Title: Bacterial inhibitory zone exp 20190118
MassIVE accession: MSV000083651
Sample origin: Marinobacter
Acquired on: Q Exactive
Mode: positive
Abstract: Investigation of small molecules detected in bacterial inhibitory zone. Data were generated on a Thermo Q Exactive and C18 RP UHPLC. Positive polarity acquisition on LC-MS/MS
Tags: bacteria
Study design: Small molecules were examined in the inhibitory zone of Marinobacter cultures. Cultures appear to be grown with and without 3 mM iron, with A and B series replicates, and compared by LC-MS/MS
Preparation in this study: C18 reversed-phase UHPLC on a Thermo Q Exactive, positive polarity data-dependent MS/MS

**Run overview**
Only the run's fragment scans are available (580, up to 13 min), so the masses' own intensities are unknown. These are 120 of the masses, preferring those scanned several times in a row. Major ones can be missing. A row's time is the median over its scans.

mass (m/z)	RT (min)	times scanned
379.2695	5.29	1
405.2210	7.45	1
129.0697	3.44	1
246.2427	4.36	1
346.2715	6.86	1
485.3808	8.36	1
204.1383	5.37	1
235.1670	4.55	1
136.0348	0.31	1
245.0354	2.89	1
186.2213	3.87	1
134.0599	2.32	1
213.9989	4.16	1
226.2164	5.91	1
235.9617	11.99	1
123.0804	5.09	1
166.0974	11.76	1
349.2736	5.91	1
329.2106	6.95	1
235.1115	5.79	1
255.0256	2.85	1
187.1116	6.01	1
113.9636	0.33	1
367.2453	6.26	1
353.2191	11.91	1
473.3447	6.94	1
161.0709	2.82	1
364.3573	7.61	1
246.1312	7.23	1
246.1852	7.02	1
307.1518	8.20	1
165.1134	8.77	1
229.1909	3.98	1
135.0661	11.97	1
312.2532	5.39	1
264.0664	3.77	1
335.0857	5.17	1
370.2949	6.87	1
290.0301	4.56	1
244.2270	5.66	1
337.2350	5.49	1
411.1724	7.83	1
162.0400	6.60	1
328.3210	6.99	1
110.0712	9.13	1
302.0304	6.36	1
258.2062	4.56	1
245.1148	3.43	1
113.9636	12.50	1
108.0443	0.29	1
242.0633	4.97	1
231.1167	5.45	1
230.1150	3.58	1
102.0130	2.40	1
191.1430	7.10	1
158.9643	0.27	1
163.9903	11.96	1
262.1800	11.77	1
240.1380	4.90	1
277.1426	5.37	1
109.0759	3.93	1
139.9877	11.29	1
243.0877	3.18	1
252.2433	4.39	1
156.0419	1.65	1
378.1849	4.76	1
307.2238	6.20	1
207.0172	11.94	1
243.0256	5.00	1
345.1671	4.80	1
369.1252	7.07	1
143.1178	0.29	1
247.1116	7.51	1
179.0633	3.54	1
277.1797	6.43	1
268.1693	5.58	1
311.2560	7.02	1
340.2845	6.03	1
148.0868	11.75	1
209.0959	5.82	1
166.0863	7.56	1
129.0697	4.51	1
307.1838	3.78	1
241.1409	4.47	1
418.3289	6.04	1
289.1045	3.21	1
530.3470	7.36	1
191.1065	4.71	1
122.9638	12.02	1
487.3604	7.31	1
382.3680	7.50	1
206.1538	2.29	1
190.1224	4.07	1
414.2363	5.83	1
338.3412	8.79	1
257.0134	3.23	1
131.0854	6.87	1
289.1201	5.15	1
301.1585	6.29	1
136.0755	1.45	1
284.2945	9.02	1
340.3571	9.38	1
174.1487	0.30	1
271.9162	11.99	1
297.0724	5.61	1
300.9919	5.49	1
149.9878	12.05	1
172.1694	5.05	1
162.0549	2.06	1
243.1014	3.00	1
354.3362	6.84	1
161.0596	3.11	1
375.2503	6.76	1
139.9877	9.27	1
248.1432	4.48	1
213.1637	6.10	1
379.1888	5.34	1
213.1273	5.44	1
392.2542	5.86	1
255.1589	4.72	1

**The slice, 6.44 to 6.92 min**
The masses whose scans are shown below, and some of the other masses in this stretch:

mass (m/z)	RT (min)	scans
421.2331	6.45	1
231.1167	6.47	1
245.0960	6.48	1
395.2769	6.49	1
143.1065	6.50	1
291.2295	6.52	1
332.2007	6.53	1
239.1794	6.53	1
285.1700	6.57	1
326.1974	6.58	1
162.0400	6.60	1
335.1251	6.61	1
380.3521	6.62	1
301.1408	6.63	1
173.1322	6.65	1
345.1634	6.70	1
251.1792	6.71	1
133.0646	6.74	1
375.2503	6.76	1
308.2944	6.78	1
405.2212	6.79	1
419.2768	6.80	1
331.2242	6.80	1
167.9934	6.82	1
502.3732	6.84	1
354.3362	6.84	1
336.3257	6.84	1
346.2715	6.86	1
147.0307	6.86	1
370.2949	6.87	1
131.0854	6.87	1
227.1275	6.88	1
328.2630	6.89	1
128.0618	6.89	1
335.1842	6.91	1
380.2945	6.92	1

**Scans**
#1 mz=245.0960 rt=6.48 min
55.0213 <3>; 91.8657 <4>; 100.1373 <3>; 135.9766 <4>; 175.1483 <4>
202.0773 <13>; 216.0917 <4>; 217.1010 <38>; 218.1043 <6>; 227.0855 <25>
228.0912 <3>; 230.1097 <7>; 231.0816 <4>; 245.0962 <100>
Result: Ion C18H13O+, likely [M+H]+ of C18H12O; structure open. This scan alone may not settle the call. Estimated probability 0.83.
Annotated peaks: 202.0773: C16H10+• | 217.1010: C17H13+ loss of CO | 227.0855: C18H11+ loss of H2O | 245.0962: precursor
Candidates for C18H12O [M+H]+, with the chance of each: chrysen-6-ol, Oc1cc2c3ccccc3ccc2c2ccccc12: 0.16 | benzo[c]phenanthren-1-ol, Oc1cccc2ccc3ccc4ccccc4c3c12: 0.10 | 1-Hydroxychrysene, Oc1cccc2c1ccc1c3ccccc3ccc21: 0.09 | tetraphen-1-ol, Oc1cccc2ccc3cc4ccccc4cc3c12: 0.08 | chrysen-4-ol, Oc1cccc2ccc3c4ccccc4ccc3c12: 0.05 | other: 0.52

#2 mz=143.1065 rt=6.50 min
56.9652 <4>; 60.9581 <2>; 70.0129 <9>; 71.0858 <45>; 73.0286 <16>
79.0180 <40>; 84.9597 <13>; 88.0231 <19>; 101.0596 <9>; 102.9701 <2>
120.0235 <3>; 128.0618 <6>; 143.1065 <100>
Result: The ion is C8H15O2+.

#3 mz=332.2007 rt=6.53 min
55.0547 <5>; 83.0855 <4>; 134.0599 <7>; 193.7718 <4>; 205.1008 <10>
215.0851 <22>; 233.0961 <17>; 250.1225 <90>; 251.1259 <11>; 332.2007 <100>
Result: The ion is C23H26NO+. Estimated probability 0.99.
Annotated peaks: 55.0547: C4H7+ | 83.0855: C6H11+ | 134.0599: C8H8NO+ | 205.1008: C16H13+ | 215.0851: C17H11+ | 233.0961: C17H13O+ loss of C6H13N | 250.1225: C17H16NO+ loss of C6H10 | 332.2007: precursor

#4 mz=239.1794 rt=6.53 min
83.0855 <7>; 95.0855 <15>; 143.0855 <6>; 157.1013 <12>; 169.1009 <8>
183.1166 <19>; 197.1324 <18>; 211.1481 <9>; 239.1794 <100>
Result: The ion is C18H23+. Estimated probability 1.00.
Annotated peaks: 83.0855: C6H11+ | 95.0855: C7H11+ | 143.0855: C11H11+ loss of C7H12 | 157.1013: C12H13+ loss of C6H10 | 169.1009: C13H13+ loss of C5H10 | 183.1166: C14H15+ loss of C4H8 | 197.1324: C15H17+ loss of C3H6 | 211.1481: C16H19+ loss of C2H4 | 239.1794: precursor

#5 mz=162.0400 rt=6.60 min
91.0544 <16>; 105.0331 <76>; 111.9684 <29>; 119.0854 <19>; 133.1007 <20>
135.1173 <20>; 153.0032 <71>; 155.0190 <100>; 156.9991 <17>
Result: Low-mass fragments fit 105.0331 C7H5O+. Commonly read as 105.0331 (benzoyl), though other structures fit. No formula scored well. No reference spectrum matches.

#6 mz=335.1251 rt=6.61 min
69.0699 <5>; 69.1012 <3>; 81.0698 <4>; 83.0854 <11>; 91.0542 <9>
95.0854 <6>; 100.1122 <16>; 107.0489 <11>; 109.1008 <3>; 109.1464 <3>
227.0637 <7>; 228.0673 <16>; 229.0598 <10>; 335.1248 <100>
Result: Low-mass fragments fit 109.1008 C8H13+, 107.0489 C7H7O+, 100.1122 C6H14N+, 95.0854 C7H11+, 91.0542 C7H7+, 83.0854 C6H11+, 81.0698 C6H9+, 69.0699 C5H9+. Commonly read as 91.0542 (benzyl or tropylium), though other structures fit. No formula scored well. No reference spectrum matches.

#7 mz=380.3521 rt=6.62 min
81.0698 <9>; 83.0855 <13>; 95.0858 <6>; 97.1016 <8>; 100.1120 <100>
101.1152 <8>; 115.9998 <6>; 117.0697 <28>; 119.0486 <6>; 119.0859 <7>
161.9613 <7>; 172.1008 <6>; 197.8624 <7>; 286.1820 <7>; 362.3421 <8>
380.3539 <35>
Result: Ion C24H46NO2+, likely [M+H]+ of C24H45NO2; structure open. Estimated probability 0.83.
Annotated peaks: 81.0698: C6H9+ | 83.0855: C6H11+ | 95.0858: C7H11+ | 97.1016: C7H13+ | 100.1120: C6H14N+ | 117.0697: C9H9+ | 119.0486: C8H7O+ | 119.0859: C9H11+ | 362.3421: C24H44NO+ loss of H2O | 380.3539: precursor

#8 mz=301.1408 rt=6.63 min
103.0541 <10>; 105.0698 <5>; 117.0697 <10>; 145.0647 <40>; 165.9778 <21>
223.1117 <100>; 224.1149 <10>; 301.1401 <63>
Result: Low-mass fragments fit 117.0697 C9H9+, 103.0541 C8H7+. No formula scored well. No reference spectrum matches.

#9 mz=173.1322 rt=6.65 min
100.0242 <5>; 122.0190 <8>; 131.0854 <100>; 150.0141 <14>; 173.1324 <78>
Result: The ion is C13H17+. Estimated probability 0.99.
Annotated peaks: 131.0854: C10H11+ loss of C3H6 | 173.1324: precursor

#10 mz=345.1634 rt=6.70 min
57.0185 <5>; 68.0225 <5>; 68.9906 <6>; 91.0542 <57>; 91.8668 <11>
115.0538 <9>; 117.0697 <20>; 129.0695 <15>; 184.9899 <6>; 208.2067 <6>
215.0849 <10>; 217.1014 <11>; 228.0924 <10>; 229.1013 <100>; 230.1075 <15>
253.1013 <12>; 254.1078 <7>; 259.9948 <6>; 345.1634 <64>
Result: Ion formula probably C27H21+. Estimated probability 0.72.
Annotated peaks: 91.0542: C7H7+ | 115.0538: C9H7+ | 117.0697: C9H9+ | 129.0695: C10H9+ | 215.0849: C17H11+ | 217.1014: C17H13+ | 228.0924: C18H12+• | 229.1013: C18H13+ | 253.1013: C20H13+ loss of C7H8 | 345.1634: precursor

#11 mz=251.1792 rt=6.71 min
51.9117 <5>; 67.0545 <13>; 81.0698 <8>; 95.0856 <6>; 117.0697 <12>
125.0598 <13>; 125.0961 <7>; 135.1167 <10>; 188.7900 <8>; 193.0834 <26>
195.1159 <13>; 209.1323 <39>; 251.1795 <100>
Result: Ion formula probably C19H23+. Another ion of the same compound would help confirm this. Estimated probability 0.73.
Annotated peaks: 67.0545: C5H7+ | 81.0698: C6H9+ | 95.0856: C7H11+ | 117.0697: C9H9+ | 135.1167: C10H15+ | 195.1159: C15H15+ loss of C4H8 | 209.1323: C16H17+ loss of C3H6 | 251.1795: precursor

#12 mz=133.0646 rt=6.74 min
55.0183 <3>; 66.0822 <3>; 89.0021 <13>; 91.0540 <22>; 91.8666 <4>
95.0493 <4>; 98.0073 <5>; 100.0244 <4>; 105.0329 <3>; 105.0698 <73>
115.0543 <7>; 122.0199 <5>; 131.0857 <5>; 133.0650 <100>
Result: The ion is C9H9O+. Estimated probability 1.00.
Annotated peaks: 55.0183: C3H3O+ loss of C6H6 | 91.0540: C7H7+ loss of C2H2O | 95.0493: C6H7O+ loss of C3H2 | 105.0329: C7H5O+ loss of C2H4 | 105.0698: C8H9+ loss of CO | 115.0543: C9H7+ loss of H2O | 133.0650: precursor

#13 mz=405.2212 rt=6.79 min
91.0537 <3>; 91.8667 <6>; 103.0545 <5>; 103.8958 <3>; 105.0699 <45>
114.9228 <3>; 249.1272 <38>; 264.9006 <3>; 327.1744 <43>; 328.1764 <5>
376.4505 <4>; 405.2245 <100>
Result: Precursor loses C6H6 to 327.1744. Candidate ion formulas, none certain: C30H29O+, score 0.74. Assuming C30H29O+: assigned product ions: 327.1744 C24H23O+, 249.1272 C18H17O+, 105.0699 C8H9+, 103.0545 C8H7+, 91.0537 C7H7+. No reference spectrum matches.

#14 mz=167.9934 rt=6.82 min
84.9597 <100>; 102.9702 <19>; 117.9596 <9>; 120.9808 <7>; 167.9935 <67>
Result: Likely inorganic or metal-containing ion. Estimated probability 0.80.

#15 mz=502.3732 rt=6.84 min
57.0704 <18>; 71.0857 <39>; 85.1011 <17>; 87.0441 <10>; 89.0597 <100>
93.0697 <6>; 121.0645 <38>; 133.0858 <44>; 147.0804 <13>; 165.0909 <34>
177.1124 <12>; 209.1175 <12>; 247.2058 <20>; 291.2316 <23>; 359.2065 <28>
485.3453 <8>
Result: The ion is C27H52NO7+. Estimated probability 1.00. Likely class: Benzene and substituted derivatives.
Annotated peaks: 57.0704: C4H9+ | 71.0857: C5H11+ | 85.1011: C6H13+ | 87.0441: C4H7O2+ | 93.0697: C7H9+ | 121.0645: C8H9O+ | 147.0804: C10H11O+ | 165.0909: C10H13O2+ | 209.1175: C12H17O3+ | 247.2058: C17H27O+ | 359.2065: C18H31O7+

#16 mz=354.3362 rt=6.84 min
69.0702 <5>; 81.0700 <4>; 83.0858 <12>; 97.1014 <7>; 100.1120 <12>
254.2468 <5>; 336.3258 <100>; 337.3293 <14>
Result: Ion C22H44NO2+, likely [M+H]+ of C22H43NO2; structure open. Estimated probability 0.87.
Annotated peaks: 69.0702: C5H9+ | 81.0700: C6H9+ | 83.0858: C6H11+ | 97.1014: C7H13+ | 100.1120: C6H14N+ | 254.2468: C16H32NO+ | 336.3258: C22H42NO+ loss of H2O
Candidates for C22H43NO2 [M+H]+, with the chance of each: CCCCCCCCCCCCCC(O)CC(=O)NC1CCCCC1 (in silico): 0.12 | other: 0.88

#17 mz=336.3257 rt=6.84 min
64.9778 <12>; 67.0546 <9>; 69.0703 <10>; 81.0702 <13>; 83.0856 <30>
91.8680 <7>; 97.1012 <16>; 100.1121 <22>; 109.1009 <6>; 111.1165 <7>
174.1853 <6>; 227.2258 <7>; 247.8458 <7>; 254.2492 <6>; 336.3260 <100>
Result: Appears at about the same time as scan 16, and the two masses fit one molecule, C22H43NO2, as [M+H]+ there and [M+H-H2O]+ here. That would make the ion C22H42NO+.
Annotated peaks: 67.0546: C5H7+ | 69.0703: C5H9+ | 81.0702: C6H9+ | 83.0856: C6H11+ | 97.1012: C7H13+ | 100.1121: C6H14N+ | 109.1009: C8H13+ | 111.1165: C8H15+ | 174.1853: C10H24NO+ | 336.3260: precursor

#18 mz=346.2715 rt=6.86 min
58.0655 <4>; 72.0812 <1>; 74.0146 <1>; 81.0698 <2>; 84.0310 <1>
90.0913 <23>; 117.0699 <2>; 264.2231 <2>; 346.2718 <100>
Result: Tentatively the lipid FA 18:2;O amide of dimethylamine (C20H37NO2, [M+Na]+). Another ion of the same compound would help confirm this. Estimated probability 0.57.
Annotated peaks: 58.0655: C3H8N+ | 72.0812: C4H10N+ | 81.0698: C6H9+ | 90.0913: C4H12NO+ | 117.0699: C9H9+ | 346.2718: precursor

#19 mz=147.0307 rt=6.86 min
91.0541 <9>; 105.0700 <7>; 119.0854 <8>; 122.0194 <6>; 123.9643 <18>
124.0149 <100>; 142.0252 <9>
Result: No formula scored well. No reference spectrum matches.

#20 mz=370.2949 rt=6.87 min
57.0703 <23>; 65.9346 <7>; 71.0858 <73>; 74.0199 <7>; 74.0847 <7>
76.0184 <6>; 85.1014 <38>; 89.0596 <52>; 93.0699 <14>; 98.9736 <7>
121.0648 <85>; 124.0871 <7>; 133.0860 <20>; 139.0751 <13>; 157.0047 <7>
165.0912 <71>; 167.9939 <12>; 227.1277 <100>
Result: Ion C21H40NO4+, likely [M+NH4]+ of C21H36O4; structure open. Estimated probability 0.95. Likely class: Phenol ethers.
Annotated peaks: 57.0703: C4H9+ | 71.0858: C5H11+ | 85.1014: C6H13+ | 93.0699: C7H9+ | 121.0648: C8H9O+ | 139.0751: C8H11O2+ | 165.0912: C10H13O2+ | 227.1277: C12H19O4+
Candidates for C21H36O4 [M+NH4]+, with the chance of each: CCCCCCC(C)(C)c1ccc(OCCOCCOCCO)cc1: 0.29 | other: 0.71

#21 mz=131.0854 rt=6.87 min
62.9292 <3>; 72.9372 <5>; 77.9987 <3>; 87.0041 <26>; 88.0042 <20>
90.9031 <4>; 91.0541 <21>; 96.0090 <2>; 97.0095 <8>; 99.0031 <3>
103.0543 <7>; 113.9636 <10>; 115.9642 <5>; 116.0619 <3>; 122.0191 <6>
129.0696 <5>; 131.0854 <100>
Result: Ion formula probably C10H11+. Possibly formed in the source.

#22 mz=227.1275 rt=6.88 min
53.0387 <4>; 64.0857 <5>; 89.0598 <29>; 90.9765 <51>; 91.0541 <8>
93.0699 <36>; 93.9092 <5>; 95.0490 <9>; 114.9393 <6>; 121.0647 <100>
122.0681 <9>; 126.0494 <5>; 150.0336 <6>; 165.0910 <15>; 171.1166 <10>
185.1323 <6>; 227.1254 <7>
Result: [M+H]+ of C12H18O4; best candidate, uncertain: 2-[2-(2-phenoxyethoxy)ethoxy]ethanol, OCCOCCOCCOc1ccccc1. Estimated probability 0.62.
Annotated peaks: 53.0387: C4H5+ | 89.0598: C4H9O2+ | 91.0541: C7H7+ | 93.0699: C7H9+ | 95.0490: C6H7O+ | 121.0647: C8H9O+ | 165.0910: C10H13O2+ loss of C2H6O2 | 227.1254: precursor
Candidates for C12H18O4 [M+H]+, with the chance of each: 2-[2-(2-phenoxyethoxy)ethoxy]ethanol, OCCOCCOCCOc1ccccc1: 0.62 | other: 0.38

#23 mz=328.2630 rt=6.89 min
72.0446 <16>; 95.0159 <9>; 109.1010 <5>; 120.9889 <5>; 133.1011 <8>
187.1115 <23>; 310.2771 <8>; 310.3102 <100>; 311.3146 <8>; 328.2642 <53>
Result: Low-mass fragments fit 133.1011 C10H13+, 109.1010 C8H13+, 72.0446 C3H6NO+. No formula scored well. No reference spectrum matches.

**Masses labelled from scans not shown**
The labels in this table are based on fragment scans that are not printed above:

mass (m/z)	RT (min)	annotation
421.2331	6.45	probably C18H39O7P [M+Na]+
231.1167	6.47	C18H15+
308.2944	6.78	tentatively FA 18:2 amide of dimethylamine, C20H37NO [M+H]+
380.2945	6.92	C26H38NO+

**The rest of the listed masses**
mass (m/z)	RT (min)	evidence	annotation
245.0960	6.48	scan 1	probably C18H12O [M+H]+
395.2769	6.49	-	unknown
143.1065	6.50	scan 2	probably C8H15O2+
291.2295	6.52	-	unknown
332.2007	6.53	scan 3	C23H26NO+
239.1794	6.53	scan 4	C18H23+
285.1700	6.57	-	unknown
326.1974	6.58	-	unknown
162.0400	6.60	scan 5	unknown
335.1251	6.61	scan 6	unknown
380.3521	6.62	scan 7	probably C24H45NO2 [M+H]+
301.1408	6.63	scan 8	unknown
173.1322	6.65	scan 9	C13H17+
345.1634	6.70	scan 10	tentatively C27H21+
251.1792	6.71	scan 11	tentatively C19H23+
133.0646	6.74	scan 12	C9H9O+
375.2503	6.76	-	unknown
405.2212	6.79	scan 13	unknown
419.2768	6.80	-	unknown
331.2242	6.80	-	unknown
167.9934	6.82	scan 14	probably an inorganic or metal-containing ion
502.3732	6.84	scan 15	C27H52NO7+
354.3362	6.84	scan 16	probably C22H43NO2 [M+H]+
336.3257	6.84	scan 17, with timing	probably [M+H-H2O]+ of the molecule that gives 354.3362 (C22H43NO2)
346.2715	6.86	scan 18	tentatively FA 18:2;O amide of dimethylamine, C20H37NO2 [M+Na]+
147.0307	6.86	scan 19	unknown
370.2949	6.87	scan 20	probably C21H36O4 [M+NH4]+
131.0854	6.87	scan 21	tentatively C10H11+
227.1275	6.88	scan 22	tentatively 2-[2-(2-phenoxyethoxy)ethoxy]ethanol, C12H18O4 [M+H]+, usually a lab contaminant
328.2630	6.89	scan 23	unknown
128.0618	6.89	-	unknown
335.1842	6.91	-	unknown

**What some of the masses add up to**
- At 6.84 min, 2 masses probably come from one molecule, C22H43NO2: 354.3362 [M+H]+ and 336.3257 [M+H-H2O]+.